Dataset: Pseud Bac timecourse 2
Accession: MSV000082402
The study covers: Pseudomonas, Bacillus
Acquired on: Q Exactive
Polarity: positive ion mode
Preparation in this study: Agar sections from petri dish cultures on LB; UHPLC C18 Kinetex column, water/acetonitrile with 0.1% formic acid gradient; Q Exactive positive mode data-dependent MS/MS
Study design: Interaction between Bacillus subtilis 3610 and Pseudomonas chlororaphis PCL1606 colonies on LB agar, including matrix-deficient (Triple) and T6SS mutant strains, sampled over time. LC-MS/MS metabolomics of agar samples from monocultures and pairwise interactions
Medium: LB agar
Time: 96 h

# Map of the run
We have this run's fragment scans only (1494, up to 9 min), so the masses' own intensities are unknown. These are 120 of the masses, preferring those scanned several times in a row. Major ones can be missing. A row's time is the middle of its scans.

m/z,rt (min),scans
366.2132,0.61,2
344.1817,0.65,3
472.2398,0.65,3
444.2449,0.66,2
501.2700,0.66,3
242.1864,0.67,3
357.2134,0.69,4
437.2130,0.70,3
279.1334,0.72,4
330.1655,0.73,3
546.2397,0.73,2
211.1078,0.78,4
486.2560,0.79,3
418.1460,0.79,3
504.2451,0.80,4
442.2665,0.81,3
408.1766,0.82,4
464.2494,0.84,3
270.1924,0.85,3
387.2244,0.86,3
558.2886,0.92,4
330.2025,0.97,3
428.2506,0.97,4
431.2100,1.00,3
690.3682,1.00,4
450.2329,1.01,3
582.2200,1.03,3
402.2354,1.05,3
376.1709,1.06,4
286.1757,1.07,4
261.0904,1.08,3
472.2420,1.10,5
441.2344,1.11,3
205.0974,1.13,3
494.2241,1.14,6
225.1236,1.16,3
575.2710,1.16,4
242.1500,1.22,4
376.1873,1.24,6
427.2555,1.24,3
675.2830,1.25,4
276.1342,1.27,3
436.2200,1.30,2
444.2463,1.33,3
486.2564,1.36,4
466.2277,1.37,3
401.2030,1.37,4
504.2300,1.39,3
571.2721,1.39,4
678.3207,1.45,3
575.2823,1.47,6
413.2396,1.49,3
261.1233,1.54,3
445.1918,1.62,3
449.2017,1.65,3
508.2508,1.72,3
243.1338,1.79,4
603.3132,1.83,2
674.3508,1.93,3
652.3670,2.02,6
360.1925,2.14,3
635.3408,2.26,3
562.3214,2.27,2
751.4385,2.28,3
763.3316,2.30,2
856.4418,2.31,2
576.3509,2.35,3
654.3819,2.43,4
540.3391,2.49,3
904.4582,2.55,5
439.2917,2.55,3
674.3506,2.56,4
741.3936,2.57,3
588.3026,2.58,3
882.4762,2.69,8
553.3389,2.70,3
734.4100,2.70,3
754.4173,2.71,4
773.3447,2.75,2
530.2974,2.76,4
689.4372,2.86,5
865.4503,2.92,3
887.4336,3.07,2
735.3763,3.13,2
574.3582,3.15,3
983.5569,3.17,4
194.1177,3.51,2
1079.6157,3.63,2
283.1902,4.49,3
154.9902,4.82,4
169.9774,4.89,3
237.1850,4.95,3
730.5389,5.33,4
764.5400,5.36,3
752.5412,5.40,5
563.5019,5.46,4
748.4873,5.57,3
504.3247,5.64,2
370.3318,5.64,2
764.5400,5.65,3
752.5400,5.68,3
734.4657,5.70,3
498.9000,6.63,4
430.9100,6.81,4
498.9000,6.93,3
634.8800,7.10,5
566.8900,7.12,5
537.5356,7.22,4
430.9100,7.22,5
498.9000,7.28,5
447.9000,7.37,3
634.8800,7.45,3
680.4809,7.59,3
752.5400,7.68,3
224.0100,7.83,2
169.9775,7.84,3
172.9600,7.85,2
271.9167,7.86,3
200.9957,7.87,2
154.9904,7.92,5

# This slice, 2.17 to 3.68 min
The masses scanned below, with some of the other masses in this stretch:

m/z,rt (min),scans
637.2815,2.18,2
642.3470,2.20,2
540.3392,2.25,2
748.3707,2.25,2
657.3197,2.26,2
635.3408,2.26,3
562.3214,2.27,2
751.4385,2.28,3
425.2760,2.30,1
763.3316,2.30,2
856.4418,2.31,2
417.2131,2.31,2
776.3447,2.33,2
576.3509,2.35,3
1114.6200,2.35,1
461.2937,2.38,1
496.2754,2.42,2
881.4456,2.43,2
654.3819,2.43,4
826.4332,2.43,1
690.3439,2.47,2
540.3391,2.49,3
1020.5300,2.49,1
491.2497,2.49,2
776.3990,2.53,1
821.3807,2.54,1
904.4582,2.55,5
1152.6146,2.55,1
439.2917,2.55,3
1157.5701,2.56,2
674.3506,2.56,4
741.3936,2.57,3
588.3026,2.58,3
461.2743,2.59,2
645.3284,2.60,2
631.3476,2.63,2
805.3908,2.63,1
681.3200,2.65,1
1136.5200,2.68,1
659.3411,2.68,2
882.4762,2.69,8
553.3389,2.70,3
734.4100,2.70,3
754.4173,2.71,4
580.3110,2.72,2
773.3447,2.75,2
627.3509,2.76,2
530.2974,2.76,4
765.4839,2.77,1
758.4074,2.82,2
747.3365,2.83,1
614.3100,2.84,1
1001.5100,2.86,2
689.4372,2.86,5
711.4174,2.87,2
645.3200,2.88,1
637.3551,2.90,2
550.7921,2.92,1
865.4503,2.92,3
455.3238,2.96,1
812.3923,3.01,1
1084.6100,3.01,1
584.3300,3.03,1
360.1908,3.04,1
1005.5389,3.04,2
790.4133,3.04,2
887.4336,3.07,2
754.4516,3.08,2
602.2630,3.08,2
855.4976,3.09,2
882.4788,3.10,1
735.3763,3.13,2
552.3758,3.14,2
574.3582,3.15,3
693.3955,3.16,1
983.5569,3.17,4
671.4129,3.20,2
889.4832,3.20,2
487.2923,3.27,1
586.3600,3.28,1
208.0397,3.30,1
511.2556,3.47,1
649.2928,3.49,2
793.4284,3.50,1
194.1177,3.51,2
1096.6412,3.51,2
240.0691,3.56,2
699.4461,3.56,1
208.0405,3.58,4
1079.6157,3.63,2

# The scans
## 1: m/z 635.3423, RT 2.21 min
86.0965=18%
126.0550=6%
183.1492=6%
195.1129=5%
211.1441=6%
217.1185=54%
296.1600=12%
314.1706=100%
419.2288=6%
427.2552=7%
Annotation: Ion C30H47N6O9+, likely [M+H]+ of C30H46N6O9; structure open. Estimated probability 0.94. Likely class: Polypeptides.
Peak formulas, by exact mass:
86.0965 C5H12N+
126.0550 C6H8NO2+
183.1492 C10H19N2O+
195.1129 C10H15N2O2+
211.1441 C11H19N2O2+
217.1185 C9H17N2O4+
296.1600 C14H22N3O4+
314.1706 C14H24N3O5+
427.2552 C20H35N4O6+
Candidates for C30H46N6O9 [M+H]+, with the chance of each:
CC(C)CC(NC(=O)C1CCCN1C(=O)C1CCC(=O)N1)C(=O)N1CCCC1C(=O)N1CCCC1C(=O)NC(C(=O)O)C(C)O (in silico) (0.13)
CCC(C)C(NC(=O)C1CCCN1C(=O)C1CCC(=O)N1)C(=O)N1CCCC1C(=O)N1CCCC1C(=O)NC(C(=O)O)C(C)O (in silico) (0.03)
not listed (0.84)

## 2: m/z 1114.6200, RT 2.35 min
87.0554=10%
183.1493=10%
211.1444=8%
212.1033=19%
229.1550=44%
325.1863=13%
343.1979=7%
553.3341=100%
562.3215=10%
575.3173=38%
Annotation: By mass alone: 87.0554 C3H7N2O+.

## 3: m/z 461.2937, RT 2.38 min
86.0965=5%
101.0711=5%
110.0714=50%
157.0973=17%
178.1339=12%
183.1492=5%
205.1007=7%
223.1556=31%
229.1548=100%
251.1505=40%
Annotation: By mass alone: 157.0973 C7H13N2O2+, 110.0714 C5H8N3+, 101.0711 C4H9N2O+. Commonly read as 110.0714 (histidine immonium), though other structures fit.

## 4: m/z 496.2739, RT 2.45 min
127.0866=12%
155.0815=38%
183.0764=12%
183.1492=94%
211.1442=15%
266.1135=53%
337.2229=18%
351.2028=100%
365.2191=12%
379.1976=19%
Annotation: By mass alone: 155.0815 C7H11N2O2+, 127.0866 C6H11N2O+.

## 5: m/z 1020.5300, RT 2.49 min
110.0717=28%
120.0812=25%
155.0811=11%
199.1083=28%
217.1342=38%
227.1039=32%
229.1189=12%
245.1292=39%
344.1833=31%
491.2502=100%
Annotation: Tentative composition C53H70N11O10+. Estimated probability 0.57.
Peak formulas, by exact mass:
110.0717 C5H8N3+
120.0812 C8H10N+
155.0811 C7H11N2O2+
199.1083 C9H15N2O3+
217.1342 C13H17N2O+
227.1039 C11H11N6+
245.1292 C14H17N2O2+

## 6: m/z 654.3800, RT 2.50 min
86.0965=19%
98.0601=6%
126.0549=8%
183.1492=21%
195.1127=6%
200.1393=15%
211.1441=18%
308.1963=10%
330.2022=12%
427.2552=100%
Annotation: Tentatively CCC(C)C(NC(=O)C(N)CC(N)=O)C(=O)N1CCCC1C(=O)N1CCCC1C(=O)NC(CC(C)C)C(=O)NC(C(=O)O)C(C)O or a related isomer (C30H51N7O9, [M+H]+). Estimated probability 0.51. Likely class: Polypeptides.
Peak formulas, by exact mass:
86.0965 C5H12N+
98.0601 C5H8NO+
126.0549 C6H8NO2+
183.1492 C10H19N2O+
195.1127 C10H15N2O2+
200.1393 C9H18N3O2+
211.1441 C11H19N2O2+
308.1963 C16H26N3O3+
330.2022 C15H28N3O5+
427.2552 C20H35N4O6+

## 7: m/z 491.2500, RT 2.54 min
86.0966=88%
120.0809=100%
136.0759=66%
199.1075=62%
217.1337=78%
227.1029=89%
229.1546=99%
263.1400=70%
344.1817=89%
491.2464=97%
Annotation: By mass alone: 136.0759 C8H10NO+, 120.0809 C8H10N+, 86.0966 C5H12N+. Commonly read as 136.0759 (tyrosine immonium), 120.0809 (phenylalanine immonium), 86.0966 (leucine or isoleucine immonium), though other structures fit.

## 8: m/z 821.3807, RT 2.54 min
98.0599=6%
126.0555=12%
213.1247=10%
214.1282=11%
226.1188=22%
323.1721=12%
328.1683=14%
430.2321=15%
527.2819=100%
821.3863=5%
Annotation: By mass alone: 126.0555 C6H8NO2+, 98.0599 C5H8NO+.

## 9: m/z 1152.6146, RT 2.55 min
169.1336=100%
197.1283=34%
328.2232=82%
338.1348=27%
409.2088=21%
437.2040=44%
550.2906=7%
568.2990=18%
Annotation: Tentative composition C52H86N11O18+. Another ion of the same compound would help confirm this. Estimated probability 0.81.
Peak formulas, by exact mass:
169.1336 C9H17N2O+
197.1283 C10H17N2O2+
328.2232 C16H30N3O4+

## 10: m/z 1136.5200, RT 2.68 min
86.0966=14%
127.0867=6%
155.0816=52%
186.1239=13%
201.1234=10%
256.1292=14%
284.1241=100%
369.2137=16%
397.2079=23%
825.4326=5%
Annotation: By mass alone: 155.0816 C7H11N2O2+, 127.0867 C6H11N2O+, 86.0966 C5H12N+.

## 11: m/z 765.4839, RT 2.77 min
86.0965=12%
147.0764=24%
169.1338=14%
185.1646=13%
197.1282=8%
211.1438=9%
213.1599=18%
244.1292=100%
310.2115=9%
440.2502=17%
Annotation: Ion C37H65N8O9+, likely [M+H]+ of C37H64N8O9; structure open. Estimated probability 0.76.
Peak formulas, by exact mass:
86.0965 C5H12N+
147.0764 C5H11N2O3+
169.1338 C9H17N2O+
185.1646 C10H21N2O+
197.1282 C10H17N2O2+
211.1438 C11H19N2O2+
213.1599 C11H21N2O2+
244.1292 C10H18N3O4+
440.2502 C20H34N5O6+

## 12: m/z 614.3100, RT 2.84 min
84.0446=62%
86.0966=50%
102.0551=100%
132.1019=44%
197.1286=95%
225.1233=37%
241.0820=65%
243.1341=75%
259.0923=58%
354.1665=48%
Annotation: By mass alone: 132.1019 C6H14NO2+, 102.0551 C4H8NO2+, 86.0966 C5H12N+, 84.0446 C4H6NO+. Commonly read as 86.0966 (leucine or isoleucine immonium), 84.0446 (glutamate or glutamine fragment), though other structures fit.

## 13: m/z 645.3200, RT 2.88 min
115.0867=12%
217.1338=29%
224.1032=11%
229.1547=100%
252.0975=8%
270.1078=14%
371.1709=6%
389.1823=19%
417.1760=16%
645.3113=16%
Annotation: By mass alone: 115.0867 C5H11N2O+.

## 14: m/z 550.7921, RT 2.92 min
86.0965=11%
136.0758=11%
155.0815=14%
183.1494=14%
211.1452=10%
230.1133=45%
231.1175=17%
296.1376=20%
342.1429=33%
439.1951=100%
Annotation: By mass alone: 155.0815 C7H11N2O2+, 136.0758 C8H10NO+, 86.0965 C5H12N+.

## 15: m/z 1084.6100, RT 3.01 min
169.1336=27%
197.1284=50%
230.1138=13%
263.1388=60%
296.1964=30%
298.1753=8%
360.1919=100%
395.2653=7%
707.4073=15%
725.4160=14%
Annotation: Tentatively CC(C)C(NC(=O)C(NC(=O)C1CCCN1C(=O)C(NC(=O)C(CCC(N)=O)NC(=O)C(N)C(C)O)C(C)O)C(C)C)C(=O)NC(C(=O)N1CCCC1C(=O)N1CCCC1C(=O)NC(Cc1ccccc1)C(=O)O)C(C)C or a related isomer (C52H81N11O14, [M+H]+). Estimated probability 0.51. Likely class: Carboxylic acids and derivatives.
Peak formulas, by exact mass:
169.1336 C9H17N2O+
197.1284 C10H17N2O2+
230.1138 C9H16N3O4+
263.1388 C14H19N2O3+
296.1964 C15H26N3O3+
Candidates for C52H81N11O14 [M+H]+, with the chance of each:
CC(C)C(NC(=O)C(NC(=O)C1CCCN1C(=O)C(NC(=O)C(CCC(N)=O)NC(=O)C(N)C(C)O)C(C)O)C(C)C)C(=O)NC(C(=O)N1CCCC1C(=O)N1CCCC1C(=O)NC(Cc1ccccc1)C(=O)O)C(C)C (0.35)
not listed (0.65)

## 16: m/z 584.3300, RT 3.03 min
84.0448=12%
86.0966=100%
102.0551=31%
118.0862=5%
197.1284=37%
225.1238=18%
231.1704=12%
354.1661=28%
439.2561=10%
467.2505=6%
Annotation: Ion C27H46N5O9+, likely [M+H]+ of C27H45N5O9; structure open. Estimated probability 0.85.
Peak formulas, by exact mass:
84.0448 C4H6NO+
86.0966 C5H12N+
102.0551 C4H8NO2+
118.0862 C5H12NO2+
197.1284 C10H17N2O2+
225.1238 C11H17N2O3+
231.1704 C11H23N2O3+
354.1661 C16H24N3O6+
439.2561 C21H35N4O6+
467.2505 C22H35N4O7+
Candidates for C27H45N5O9 [M+H]+, with the chance of each:
CCC(C)C(NC(=O)C1CCC(=O)N1)C(=O)NC(CCC(=O)O)C(=O)NC(C(=O)NC(C(=O)O)C(C)C)C(C)CC (in silico) (0.15)
not listed (0.85)

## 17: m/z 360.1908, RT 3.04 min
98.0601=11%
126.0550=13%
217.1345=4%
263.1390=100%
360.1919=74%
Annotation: Tentatively Pro-Pro-Phe, O=C(O)C(Cc1ccccc1)NC(=O)C1CCCN1C(=O)C1CCCN1 or a related isomer (C19H25N3O4, [M+H]+). Estimated probability 0.53. Likely class: Polypeptides.
Peak formulas, by exact mass:
98.0601 C5H8NO+
126.0550 C6H8NO2+
217.1345 C13H17N2O+
263.1390 C14H19N2O3+
360.1919 C19H26N3O4+ precursor
Candidates for C19H25N3O4 [M+H]+, with the chance of each:
Pro-Pro-Phe, O=C(O)C(Cc1ccccc1)NC(=O)C1CCCN1C(=O)C1CCCN1 (0.34)
Pro-Phe-Pro, O=C(NC(Cc1ccccc1)C(=O)N1CCCC1C(=O)O)C1CCCN1 (0.09)
not listed (0.57)

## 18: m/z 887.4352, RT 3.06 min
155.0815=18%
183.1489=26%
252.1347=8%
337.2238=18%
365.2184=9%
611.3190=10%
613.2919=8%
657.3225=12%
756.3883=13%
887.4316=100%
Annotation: By mass alone: 155.0815 C7H11N2O2+.

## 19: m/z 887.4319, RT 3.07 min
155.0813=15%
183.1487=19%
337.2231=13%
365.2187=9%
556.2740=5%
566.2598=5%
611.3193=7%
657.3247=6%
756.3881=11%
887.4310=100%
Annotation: Unknown.

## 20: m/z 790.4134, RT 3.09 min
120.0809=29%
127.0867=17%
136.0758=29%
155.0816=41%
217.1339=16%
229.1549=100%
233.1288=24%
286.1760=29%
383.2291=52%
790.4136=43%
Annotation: Likely CCC(C)C(NC(=O)C1CCCN1C(=O)CNC(=O)C1CCCN1C(=O)C(Cc1ccccc1)NC(=O)C1CCCN1C(=O)C(N)Cc1ccc(O)cc1)C(=O)O or a close isomer (C41H55N7O9, [M+H]+). Estimated probability 0.72.
Peak formulas, by exact mass:
120.0809 C8H10N+
127.0867 C6H11N2O+
136.0758 C8H10NO+
155.0816 C7H11N2O2+
217.1339 C13H17N2O+
229.1549 C11H21N2O3+
233.1288 C13H17N2O2+
286.1760 C13H24N3O4+
790.4136 C41H56N7O9+ precursor

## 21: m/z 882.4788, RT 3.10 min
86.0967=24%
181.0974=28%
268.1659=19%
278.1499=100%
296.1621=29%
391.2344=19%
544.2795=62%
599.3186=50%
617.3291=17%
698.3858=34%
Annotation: By mass alone: 86.0967 C5H12N+. Commonly read as 86.0967 (leucine or isoleucine immonium), though other structures fit.

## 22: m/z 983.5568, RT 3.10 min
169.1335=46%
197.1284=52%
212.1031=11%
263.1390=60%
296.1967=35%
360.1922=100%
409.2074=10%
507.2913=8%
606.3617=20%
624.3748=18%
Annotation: Ion C48H75N10O12+, likely [M+H]+ of C48H74N10O12; structure open. Estimated probability 0.81. Likely class: Polypeptides.
Peak formulas, by exact mass:
169.1335 C9H17N2O+
197.1284 C10H17N2O2+
212.1031 C9H14N3O3+
263.1390 C14H19N2O3+
296.1967 C15H26N3O3+

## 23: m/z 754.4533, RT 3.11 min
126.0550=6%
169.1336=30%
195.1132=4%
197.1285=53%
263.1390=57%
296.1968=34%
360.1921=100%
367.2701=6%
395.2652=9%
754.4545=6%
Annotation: Ion C39H60N7O8+, likely [M+H]+ of C39H59N7O8; structure open. Estimated probability 0.88. Likely class: Polypeptides.
Peak formulas, by exact mass:
126.0550 C6H8NO2+
169.1336 C9H17N2O+
195.1132 C10H15N2O2+
197.1285 C10H17N2O2+
263.1390 C14H19N2O3+
296.1968 C15H26N3O3+
754.4545 C39H60N7O8+ precursor
Candidates for C39H59N7O8 [M+H]+, with the chance of each:
CC(C)C(N)C(=O)N1CCCC1C(=O)NC(C(=O)NC(C(=O)N1CCCC1C(=O)N1CCCC1C(=O)NC(Cc1ccccc1)C(=O)O)C(C)C)C(C)C (in silico) (0.12)
not listed (0.88)

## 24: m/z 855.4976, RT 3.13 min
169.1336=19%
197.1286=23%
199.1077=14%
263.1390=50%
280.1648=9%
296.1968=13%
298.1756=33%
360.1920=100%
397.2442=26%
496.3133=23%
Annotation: Tentatively CC(C)C(NC(=O)C(NC(=O)C1CCCN1C(=O)C(N)C(C)O)C(C)C)C(=O)NC(C(=O)N1CCCC1C(=O)N1CCCC1C(=O)NC(Cc1ccccc1)C(=O)O)C(C)C or a related isomer (C43H66N8O10, [M+H]+). Estimated probability 0.64. Likely class: Polypeptides.
Peak formulas, by exact mass:
169.1336 C9H17N2O+
197.1286 C10H17N2O2+
199.1077 C9H15N2O3+
263.1390 C14H19N2O3+
296.1968 C15H26N3O3+
298.1756 C14H24N3O4+

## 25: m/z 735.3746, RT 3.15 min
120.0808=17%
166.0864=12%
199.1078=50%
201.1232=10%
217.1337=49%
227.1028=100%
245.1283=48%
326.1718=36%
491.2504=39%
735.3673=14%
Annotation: By mass alone: 120.0808 C8H10N+. Commonly read as 120.0808 (phenylalanine immonium), though other structures fit.

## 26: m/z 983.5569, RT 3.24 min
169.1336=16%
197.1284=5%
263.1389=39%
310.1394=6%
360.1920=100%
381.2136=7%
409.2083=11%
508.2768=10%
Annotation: Ion C48H75N10O12+, likely [M+H]+ of C48H74N10O12; structure open. A better scan would help confirm this. Estimated probability 0.73.
Peak formulas, by exact mass:
169.1336 C9H17N2O+
197.1284 C10H17N2O2+
263.1389 C14H19N2O3+
310.1394 C14H20N3O5+

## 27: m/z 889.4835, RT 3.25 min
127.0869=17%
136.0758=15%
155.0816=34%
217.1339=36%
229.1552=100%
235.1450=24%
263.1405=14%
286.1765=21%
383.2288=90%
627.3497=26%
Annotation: Tentatively CCC(C)C(NC(=O)C1CCCN1C(=O)CNC(=O)C1CCCN1C(=O)C(Cc1ccccc1)NC(=O)C1CCCN1C(=O)C(Cc1ccc(O)cc1)NC(=O)C(N)C(C)C)C(=O)O or a related isomer (C46H64N8O10, [M+H]+). Estimated probability 0.51. Likely class: Carboxylic acids and derivatives.
Peak formulas, by exact mass:
127.0869 C6H11N2O+
136.0758 C8H10NO+
155.0816 C7H11N2O2+
217.1339 C13H17N2O+
229.1552 C11H21N2O3+
235.1450 C13H19N2O2+
Candidates for C46H64N8O10 [M+H]+, with the chance of each:
CCC(C)C(NC(=O)C1CCCN1C(=O)CNC(=O)C1CCCN1C(=O)C(Cc1ccccc1)NC(=O)C1CCCN1C(=O)C(Cc1ccc(O)cc1)NC(=O)C(N)C(C)C)C(=O)O (0.37)
CCC(C)C(NC(=O)C1CCCN1C(=O)CNC(=O)C1CCCN1C(=O)C(Cc1ccccc1)NC(=O)C1CCCN1C(=O)C(NC(=O)C(N)Cc1ccc(O)cc1)C(C)C)C(=O)O (in silico) (0.03)
not listed (0.60)

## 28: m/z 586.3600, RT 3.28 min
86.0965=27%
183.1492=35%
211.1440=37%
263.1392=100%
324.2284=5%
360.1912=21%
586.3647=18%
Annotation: Tentatively CC(C)CC(N)C(=O)N1CCCC1C(=O)NC(CC(C)C)C(=O)N1CCCC1C(=O)NC(Cc1ccccc1)C(=O)O or a related isomer (C31H47N5O6, [M+H]+). Estimated probability 0.52.
Peak formulas, by exact mass:
86.0965 C5H12N+
183.1492 C10H19N2O+
211.1440 C11H19N2O2+
263.1392 C14H19N2O3+
324.2284 C17H30N3O3+
360.1912 C19H26N3O4+
586.3647 C31H48N5O6+ precursor
Candidates for C31H47N5O6 [M+H]+, with the chance of each:
CC(C)CC(N)C(=O)N1CCCC1C(=O)NC(CC(C)C)C(=O)N1CCCC1C(=O)NC(Cc1ccccc1)C(=O)O (0.34)
not listed (0.66)

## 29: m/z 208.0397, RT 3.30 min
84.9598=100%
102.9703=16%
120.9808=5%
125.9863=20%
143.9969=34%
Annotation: Likely calcium adduct ion: CaC7H10N3O2+. Estimated probability 0.80.

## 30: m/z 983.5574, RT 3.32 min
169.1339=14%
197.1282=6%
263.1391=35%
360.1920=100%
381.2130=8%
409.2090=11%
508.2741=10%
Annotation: Tentative composition C48H75N10O12+. Another ion of the same compound would help confirm this. Estimated probability 0.70.
Peak formulas, by exact mass:
169.1339 C9H17N2O+
197.1282 C10H17N2O2+
263.1391 C14H19N2O3+

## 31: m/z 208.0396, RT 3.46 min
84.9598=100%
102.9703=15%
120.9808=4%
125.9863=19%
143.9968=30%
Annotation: Likely calcium adduct ion: CaC7H10N3O2+. Estimated probability 0.80.

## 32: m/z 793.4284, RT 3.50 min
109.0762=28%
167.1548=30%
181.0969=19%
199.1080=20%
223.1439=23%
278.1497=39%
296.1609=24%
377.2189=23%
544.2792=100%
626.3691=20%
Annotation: By mass alone: 167.1548 C10H19N2+, 109.0762 C6H9N2+.

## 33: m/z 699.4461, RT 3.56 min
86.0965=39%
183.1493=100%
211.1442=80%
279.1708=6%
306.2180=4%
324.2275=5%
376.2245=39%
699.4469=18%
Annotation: Ion C37H59N6O7+, likely [M+H]+ of C37H58N6O7; structure open. Estimated probability 0.72.
Peak formulas, by exact mass:
86.0965 C5H12N+
183.1493 C10H19N2O+
211.1442 C11H19N2O2+
279.1708 C15H23N2O3+
306.2180 C17H28N3O2+
324.2275 C17H30N3O3+
699.4469 C37H59N6O7+ precursor

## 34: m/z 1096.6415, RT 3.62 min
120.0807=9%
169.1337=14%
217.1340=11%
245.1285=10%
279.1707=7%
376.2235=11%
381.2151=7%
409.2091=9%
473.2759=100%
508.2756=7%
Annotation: By mass alone: 169.1337 C9H17N2O+, 120.0807 C8H10N+.

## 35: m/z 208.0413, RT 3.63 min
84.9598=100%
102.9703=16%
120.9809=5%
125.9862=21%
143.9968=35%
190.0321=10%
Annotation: Reads as inorganic or metal-containing ion. Estimated probability 0.80.

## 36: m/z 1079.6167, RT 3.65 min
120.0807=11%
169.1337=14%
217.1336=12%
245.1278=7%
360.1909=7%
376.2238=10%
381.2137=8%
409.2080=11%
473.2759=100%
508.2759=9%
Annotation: By mass alone: 169.1337 C9H17N2O+, 120.0807 C8H10N+.

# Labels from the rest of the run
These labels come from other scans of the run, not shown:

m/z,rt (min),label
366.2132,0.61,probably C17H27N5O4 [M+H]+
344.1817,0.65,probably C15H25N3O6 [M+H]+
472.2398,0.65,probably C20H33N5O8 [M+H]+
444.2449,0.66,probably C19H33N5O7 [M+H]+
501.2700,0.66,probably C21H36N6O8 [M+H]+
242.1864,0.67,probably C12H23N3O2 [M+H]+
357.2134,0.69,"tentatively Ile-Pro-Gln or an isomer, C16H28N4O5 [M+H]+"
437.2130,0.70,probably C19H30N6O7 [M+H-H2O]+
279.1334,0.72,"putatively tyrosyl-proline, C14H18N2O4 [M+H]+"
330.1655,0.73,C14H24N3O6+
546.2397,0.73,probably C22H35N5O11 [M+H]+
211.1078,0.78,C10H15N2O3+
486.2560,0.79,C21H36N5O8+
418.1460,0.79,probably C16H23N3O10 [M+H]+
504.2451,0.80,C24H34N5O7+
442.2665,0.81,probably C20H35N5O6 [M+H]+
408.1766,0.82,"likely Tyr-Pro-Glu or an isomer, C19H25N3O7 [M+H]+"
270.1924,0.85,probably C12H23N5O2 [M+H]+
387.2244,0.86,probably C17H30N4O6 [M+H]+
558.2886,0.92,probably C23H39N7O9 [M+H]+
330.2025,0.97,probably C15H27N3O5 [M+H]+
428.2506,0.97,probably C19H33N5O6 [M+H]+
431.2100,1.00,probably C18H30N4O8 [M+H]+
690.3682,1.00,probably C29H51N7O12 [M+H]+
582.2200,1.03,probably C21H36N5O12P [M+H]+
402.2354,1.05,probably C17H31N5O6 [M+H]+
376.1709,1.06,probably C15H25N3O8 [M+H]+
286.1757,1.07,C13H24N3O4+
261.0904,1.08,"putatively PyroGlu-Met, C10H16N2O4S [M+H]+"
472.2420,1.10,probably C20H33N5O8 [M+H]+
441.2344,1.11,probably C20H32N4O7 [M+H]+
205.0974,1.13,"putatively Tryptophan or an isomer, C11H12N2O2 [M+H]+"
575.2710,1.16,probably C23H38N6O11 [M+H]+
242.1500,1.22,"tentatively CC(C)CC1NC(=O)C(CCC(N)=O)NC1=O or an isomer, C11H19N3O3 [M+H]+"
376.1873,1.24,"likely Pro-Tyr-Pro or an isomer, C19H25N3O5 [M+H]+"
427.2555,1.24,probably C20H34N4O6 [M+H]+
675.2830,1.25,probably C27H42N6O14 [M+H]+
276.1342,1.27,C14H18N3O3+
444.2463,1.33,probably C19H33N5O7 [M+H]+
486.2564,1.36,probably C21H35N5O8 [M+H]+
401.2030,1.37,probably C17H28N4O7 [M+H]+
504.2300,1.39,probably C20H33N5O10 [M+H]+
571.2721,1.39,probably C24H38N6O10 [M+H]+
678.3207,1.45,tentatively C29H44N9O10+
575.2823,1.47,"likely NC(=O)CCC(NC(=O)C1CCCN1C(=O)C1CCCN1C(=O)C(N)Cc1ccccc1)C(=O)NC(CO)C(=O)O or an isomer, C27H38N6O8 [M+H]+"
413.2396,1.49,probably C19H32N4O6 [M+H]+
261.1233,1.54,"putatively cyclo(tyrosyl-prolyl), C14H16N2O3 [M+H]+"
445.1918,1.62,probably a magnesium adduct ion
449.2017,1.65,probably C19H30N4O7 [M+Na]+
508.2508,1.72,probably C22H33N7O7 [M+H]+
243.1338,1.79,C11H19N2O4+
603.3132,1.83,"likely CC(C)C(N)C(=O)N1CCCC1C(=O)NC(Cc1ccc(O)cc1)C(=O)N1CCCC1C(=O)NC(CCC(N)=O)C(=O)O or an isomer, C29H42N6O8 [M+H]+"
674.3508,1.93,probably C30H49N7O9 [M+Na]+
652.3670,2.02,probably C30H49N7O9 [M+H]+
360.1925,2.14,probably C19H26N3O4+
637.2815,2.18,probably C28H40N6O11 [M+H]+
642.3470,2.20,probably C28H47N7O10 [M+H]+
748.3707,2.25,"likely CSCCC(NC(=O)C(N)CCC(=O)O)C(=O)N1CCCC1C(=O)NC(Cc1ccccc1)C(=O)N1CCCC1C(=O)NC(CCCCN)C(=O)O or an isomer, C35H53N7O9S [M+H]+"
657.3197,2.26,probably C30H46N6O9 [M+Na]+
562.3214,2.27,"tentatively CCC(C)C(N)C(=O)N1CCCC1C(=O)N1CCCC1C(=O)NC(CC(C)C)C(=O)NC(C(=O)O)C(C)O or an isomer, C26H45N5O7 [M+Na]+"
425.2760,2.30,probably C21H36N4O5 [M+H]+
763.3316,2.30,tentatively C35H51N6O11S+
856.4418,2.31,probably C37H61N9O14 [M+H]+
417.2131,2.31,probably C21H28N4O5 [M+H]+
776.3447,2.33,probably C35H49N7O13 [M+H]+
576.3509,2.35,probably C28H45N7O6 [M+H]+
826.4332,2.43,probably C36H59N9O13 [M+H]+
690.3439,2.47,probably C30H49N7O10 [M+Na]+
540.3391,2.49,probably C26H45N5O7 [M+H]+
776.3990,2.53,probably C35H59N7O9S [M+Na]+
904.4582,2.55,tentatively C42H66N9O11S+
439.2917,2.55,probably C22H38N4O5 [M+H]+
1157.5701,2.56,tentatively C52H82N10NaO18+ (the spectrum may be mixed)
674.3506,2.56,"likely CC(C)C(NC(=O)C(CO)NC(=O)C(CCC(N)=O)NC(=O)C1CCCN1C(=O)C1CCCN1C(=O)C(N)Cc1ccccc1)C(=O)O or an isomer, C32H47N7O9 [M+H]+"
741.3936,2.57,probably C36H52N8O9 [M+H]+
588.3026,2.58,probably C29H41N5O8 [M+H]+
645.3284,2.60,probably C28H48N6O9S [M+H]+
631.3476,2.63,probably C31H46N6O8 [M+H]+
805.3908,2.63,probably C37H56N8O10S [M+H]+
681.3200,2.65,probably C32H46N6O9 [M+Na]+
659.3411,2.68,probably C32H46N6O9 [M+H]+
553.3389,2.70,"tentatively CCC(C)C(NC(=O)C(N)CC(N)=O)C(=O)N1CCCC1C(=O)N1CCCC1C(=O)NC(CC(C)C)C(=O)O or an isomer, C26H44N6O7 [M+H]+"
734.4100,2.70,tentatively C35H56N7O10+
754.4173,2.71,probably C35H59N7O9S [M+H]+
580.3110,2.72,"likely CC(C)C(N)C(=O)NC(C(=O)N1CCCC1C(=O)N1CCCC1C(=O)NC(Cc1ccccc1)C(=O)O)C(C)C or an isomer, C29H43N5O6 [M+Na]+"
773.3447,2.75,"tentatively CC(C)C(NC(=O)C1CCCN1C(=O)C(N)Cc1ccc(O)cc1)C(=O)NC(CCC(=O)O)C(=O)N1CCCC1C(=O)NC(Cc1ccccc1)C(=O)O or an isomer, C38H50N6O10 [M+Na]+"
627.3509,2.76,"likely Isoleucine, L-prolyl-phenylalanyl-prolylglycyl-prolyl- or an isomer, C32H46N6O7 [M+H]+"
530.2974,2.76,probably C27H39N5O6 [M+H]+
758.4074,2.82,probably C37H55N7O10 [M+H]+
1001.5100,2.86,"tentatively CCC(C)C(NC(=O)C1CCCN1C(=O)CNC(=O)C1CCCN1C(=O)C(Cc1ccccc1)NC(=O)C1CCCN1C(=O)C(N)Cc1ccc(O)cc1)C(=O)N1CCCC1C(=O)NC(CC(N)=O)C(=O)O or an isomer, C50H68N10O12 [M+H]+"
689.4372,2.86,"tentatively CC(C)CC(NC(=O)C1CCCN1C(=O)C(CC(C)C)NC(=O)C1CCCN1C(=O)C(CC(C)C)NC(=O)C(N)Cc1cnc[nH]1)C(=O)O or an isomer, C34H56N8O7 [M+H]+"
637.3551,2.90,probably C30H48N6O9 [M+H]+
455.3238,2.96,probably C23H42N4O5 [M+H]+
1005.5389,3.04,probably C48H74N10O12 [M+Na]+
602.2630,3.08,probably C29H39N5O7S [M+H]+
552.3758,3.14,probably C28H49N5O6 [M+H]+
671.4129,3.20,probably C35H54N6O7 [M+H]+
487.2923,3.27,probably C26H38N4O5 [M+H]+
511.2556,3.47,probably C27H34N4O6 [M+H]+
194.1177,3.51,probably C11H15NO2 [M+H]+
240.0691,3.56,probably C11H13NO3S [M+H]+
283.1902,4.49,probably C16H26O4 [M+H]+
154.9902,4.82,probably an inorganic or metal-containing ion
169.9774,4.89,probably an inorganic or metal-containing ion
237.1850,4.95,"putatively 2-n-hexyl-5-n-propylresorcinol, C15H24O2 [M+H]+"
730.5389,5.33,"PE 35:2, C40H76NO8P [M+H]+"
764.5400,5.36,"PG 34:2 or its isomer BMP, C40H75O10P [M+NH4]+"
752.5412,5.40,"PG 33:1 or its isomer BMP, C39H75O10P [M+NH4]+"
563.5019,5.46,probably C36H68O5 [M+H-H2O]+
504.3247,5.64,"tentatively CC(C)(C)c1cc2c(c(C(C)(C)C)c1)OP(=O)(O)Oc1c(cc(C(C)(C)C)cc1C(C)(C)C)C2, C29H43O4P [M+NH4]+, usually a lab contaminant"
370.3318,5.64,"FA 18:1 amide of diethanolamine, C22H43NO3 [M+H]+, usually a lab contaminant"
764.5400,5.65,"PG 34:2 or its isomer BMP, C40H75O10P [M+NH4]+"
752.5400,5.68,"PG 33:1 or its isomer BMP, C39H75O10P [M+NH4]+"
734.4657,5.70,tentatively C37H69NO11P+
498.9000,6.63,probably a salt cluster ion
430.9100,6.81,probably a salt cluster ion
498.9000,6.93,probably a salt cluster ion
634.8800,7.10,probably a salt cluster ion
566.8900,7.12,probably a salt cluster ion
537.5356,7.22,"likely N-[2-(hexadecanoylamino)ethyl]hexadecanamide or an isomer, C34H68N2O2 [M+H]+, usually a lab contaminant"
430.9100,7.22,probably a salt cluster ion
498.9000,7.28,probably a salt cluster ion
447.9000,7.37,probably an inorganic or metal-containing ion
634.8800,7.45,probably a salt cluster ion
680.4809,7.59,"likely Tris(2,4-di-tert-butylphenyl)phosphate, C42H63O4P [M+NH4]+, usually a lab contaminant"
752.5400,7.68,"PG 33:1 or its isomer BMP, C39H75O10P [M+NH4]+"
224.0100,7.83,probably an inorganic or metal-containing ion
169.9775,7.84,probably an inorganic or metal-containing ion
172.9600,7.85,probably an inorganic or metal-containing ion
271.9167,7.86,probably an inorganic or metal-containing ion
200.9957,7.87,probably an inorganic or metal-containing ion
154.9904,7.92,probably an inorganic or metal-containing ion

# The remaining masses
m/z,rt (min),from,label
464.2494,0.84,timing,probably [M+Na]+ of the molecule that gives 442.2665 (C20H35N5O6)
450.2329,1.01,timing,probably [M+Na]+ of the molecule that gives 428.2506 (C19H33N5O6)
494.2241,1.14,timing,probably [M+Na]+ of the molecule that gives 472.2420 (C20H33N5O8)
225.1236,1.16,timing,probably [M+H-NH3]+ of the molecule that gives 242.1500 (tentatively CC(C)CC1NC(=O)C(CCC(N)=O)NC1=O or an isomer)
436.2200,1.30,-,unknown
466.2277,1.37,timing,probably [M+Na]+ of the molecule that gives 444.2463 (C19H33N5O7)
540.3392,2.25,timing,probably [M+H]+ of the molecule that gives 562.3214 (C26H45N5O7)
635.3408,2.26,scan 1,probably C30H46N6O9 [M+H]+
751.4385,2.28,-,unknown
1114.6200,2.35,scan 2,unknown
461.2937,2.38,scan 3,unknown
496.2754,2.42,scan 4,unknown
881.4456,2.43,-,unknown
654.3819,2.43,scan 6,"tentatively CCC(C)C(NC(=O)C(N)CC(N)=O)C(=O)N1CCCC1C(=O)N1CCCC1C(=O)NC(CC(C)C)C(=O)NC(C(=O)O)C(C)O or an isomer, C30H51N7O9 [M+H]+"
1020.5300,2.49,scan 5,tentatively C53H70N11O10+
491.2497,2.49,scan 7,unknown
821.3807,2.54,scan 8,unknown
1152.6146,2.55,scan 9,tentatively C52H86N11O18+
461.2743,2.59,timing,probably [M+Na]+ of the molecule that gives 439.2917 (C22H38N4O5)
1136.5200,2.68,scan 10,unknown
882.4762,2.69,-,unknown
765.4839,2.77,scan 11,probably C37H64N8O9 [M+H]+
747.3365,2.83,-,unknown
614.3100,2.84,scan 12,unknown
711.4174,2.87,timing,probably [M+Na]+ of the molecule that gives 689.4372 (C34H56N8O7)
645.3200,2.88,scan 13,unknown
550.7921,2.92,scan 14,unknown
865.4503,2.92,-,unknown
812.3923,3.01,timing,probably [M+Na]+ of the molecule that gives 790.4133 (C41H55N7O9)
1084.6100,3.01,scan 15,"tentatively CC(C)C(NC(=O)C(NC(=O)C1CCCN1C(=O)C(NC(=O)C(CCC(N)=O)NC(=O)C(N)C(C)O)C(C)O)C(C)C)C(=O)NC(C(=O)N1CCCC1C(=O)N1CCCC1C(=O)NC(Cc1ccccc1)C(=O)O)C(C)C or an isomer, C52H81N11O14 [M+H]+"
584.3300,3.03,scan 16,probably C27H45N5O9 [M+H]+
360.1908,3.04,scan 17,"tentatively Pro-Pro-Phe or an isomer, C19H25N3O4 [M+H]+"
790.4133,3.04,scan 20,"likely CCC(C)C(NC(=O)C1CCCN1C(=O)CNC(=O)C1CCCN1C(=O)C(Cc1ccccc1)NC(=O)C1CCCN1C(=O)C(N)Cc1ccc(O)cc1)C(=O)O or an isomer, C41H55N7O9 [M+H]+"
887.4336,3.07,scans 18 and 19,unknown
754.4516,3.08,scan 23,probably C39H59N7O8 [M+H]+
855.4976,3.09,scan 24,"tentatively CC(C)C(NC(=O)C(NC(=O)C1CCCN1C(=O)C(N)C(C)O)C(C)C)C(=O)NC(C(=O)N1CCCC1C(=O)N1CCCC1C(=O)NC(Cc1ccccc1)C(=O)O)C(C)C or an isomer, C43H66N8O10 [M+H]+"
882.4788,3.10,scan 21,unknown
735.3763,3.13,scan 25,unknown
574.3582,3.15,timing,probably [M+Na]+ of the molecule that gives 552.3758 (C28H49N5O6)
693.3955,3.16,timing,probably [M+Na]+ of the molecule that gives 671.4129 (C35H54N6O7)
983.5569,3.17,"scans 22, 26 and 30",probably C48H74N10O12 [M+H]+
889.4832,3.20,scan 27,"tentatively CCC(C)C(NC(=O)C1CCCN1C(=O)CNC(=O)C1CCCN1C(=O)C(Cc1ccccc1)NC(=O)C1CCCN1C(=O)C(Cc1ccc(O)cc1)NC(=O)C(N)C(C)C)C(=O)O or an isomer, C46H64N8O10 [M+H]+"
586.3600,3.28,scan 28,"tentatively CC(C)CC(N)C(=O)N1CCCC1C(=O)NC(CC(C)C)C(=O)N1CCCC1C(=O)NC(Cc1ccccc1)C(=O)O or an isomer, C31H47N5O6 [M+H]+"
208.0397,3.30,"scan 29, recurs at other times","probably a calcium adduct ion (perhaps background, or a peak's tail)"
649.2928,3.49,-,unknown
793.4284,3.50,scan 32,unknown
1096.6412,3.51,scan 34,unknown
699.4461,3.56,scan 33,probably C37H58N6O7 [M+H]+
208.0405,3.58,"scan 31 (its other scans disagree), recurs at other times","probably a calcium adduct ion (perhaps background, or a peak's tail)"
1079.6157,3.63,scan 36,unknown
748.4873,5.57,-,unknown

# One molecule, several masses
- At 0.81 min, 2 masses probably come from one molecule, C20H35N5O6: 442.2665 [M+H]+ and 464.2494 [M+Na]+.
- At 0.97 min, 2 masses probably come from one molecule, C19H33N5O6: 428.2506 [M+H]+ and 450.2329 [M+Na]+.
- At 1.10 min, 2 masses probably come from one molecule, C20H33N5O8: 472.2420 [M+H]+ and 494.2241 [M+Na]+.
- At 1.22 min, 2 masses probably come from one molecule, tentatively CC(C)CC1NC(=O)C(CCC(N)=O)NC1=O or an isomer (C11H19N3O3): 242.1500 [M+H]+ and 225.1236 [M+H-NH3]+.
- At 1.33 min, 2 masses probably come from one molecule, C19H33N5O7: 444.2463 [M+H]+ and 466.2277 [M+Na]+.
- At 2.27 min, 2 masses probably come from one molecule, tentatively CCC(C)C(N)C(=O)N1CCCC1C(=O)N1CCCC1C(=O)NC(CC(C)C)C(=O)NC(C(=O)O)C(C)O or an isomer (C26H45N5O7): 562.3214 [M+Na]+ and 540.3392 [M+H]+.
- At 2.55 min, 2 masses probably come from one molecule, C22H38N4O5: 439.2917 [M+H]+ and 461.2743 [M+Na]+.
- At 2.86 min, 2 masses probably come from one molecule, tentatively CC(C)CC(NC(=O)C1CCCN1C(=O)C(CC(C)C)NC(=O)C1CCCN1C(=O)C(CC(C)C)NC(=O)C(N)Cc1cnc[nH]1)C(=O)O or an isomer (C34H56N8O7): 689.4372 [M+H]+ and 711.4174 [M+Na]+.
- At 3.04 min, 2 masses probably come from one molecule, likely CCC(C)C(NC(=O)C1CCCN1C(=O)CNC(=O)C1CCCN1C(=O)C(Cc1ccccc1)NC(=O)C1CCCN1C(=O)C(N)Cc1ccc(O)cc1)C(=O)O or an isomer (C41H55N7O9): 790.4133 [M+H]+ and 812.3923 [M+Na]+.
- At 3.14 min, 2 masses probably come from one molecule, C28H49N5O6: 552.3758 [M+H]+ and 574.3582 [M+Na]+.
- At 3.20 min, 2 masses probably come from one molecule, C35H54N6O7: 671.4129 [M+H]+ and 693.3955 [M+Na]+.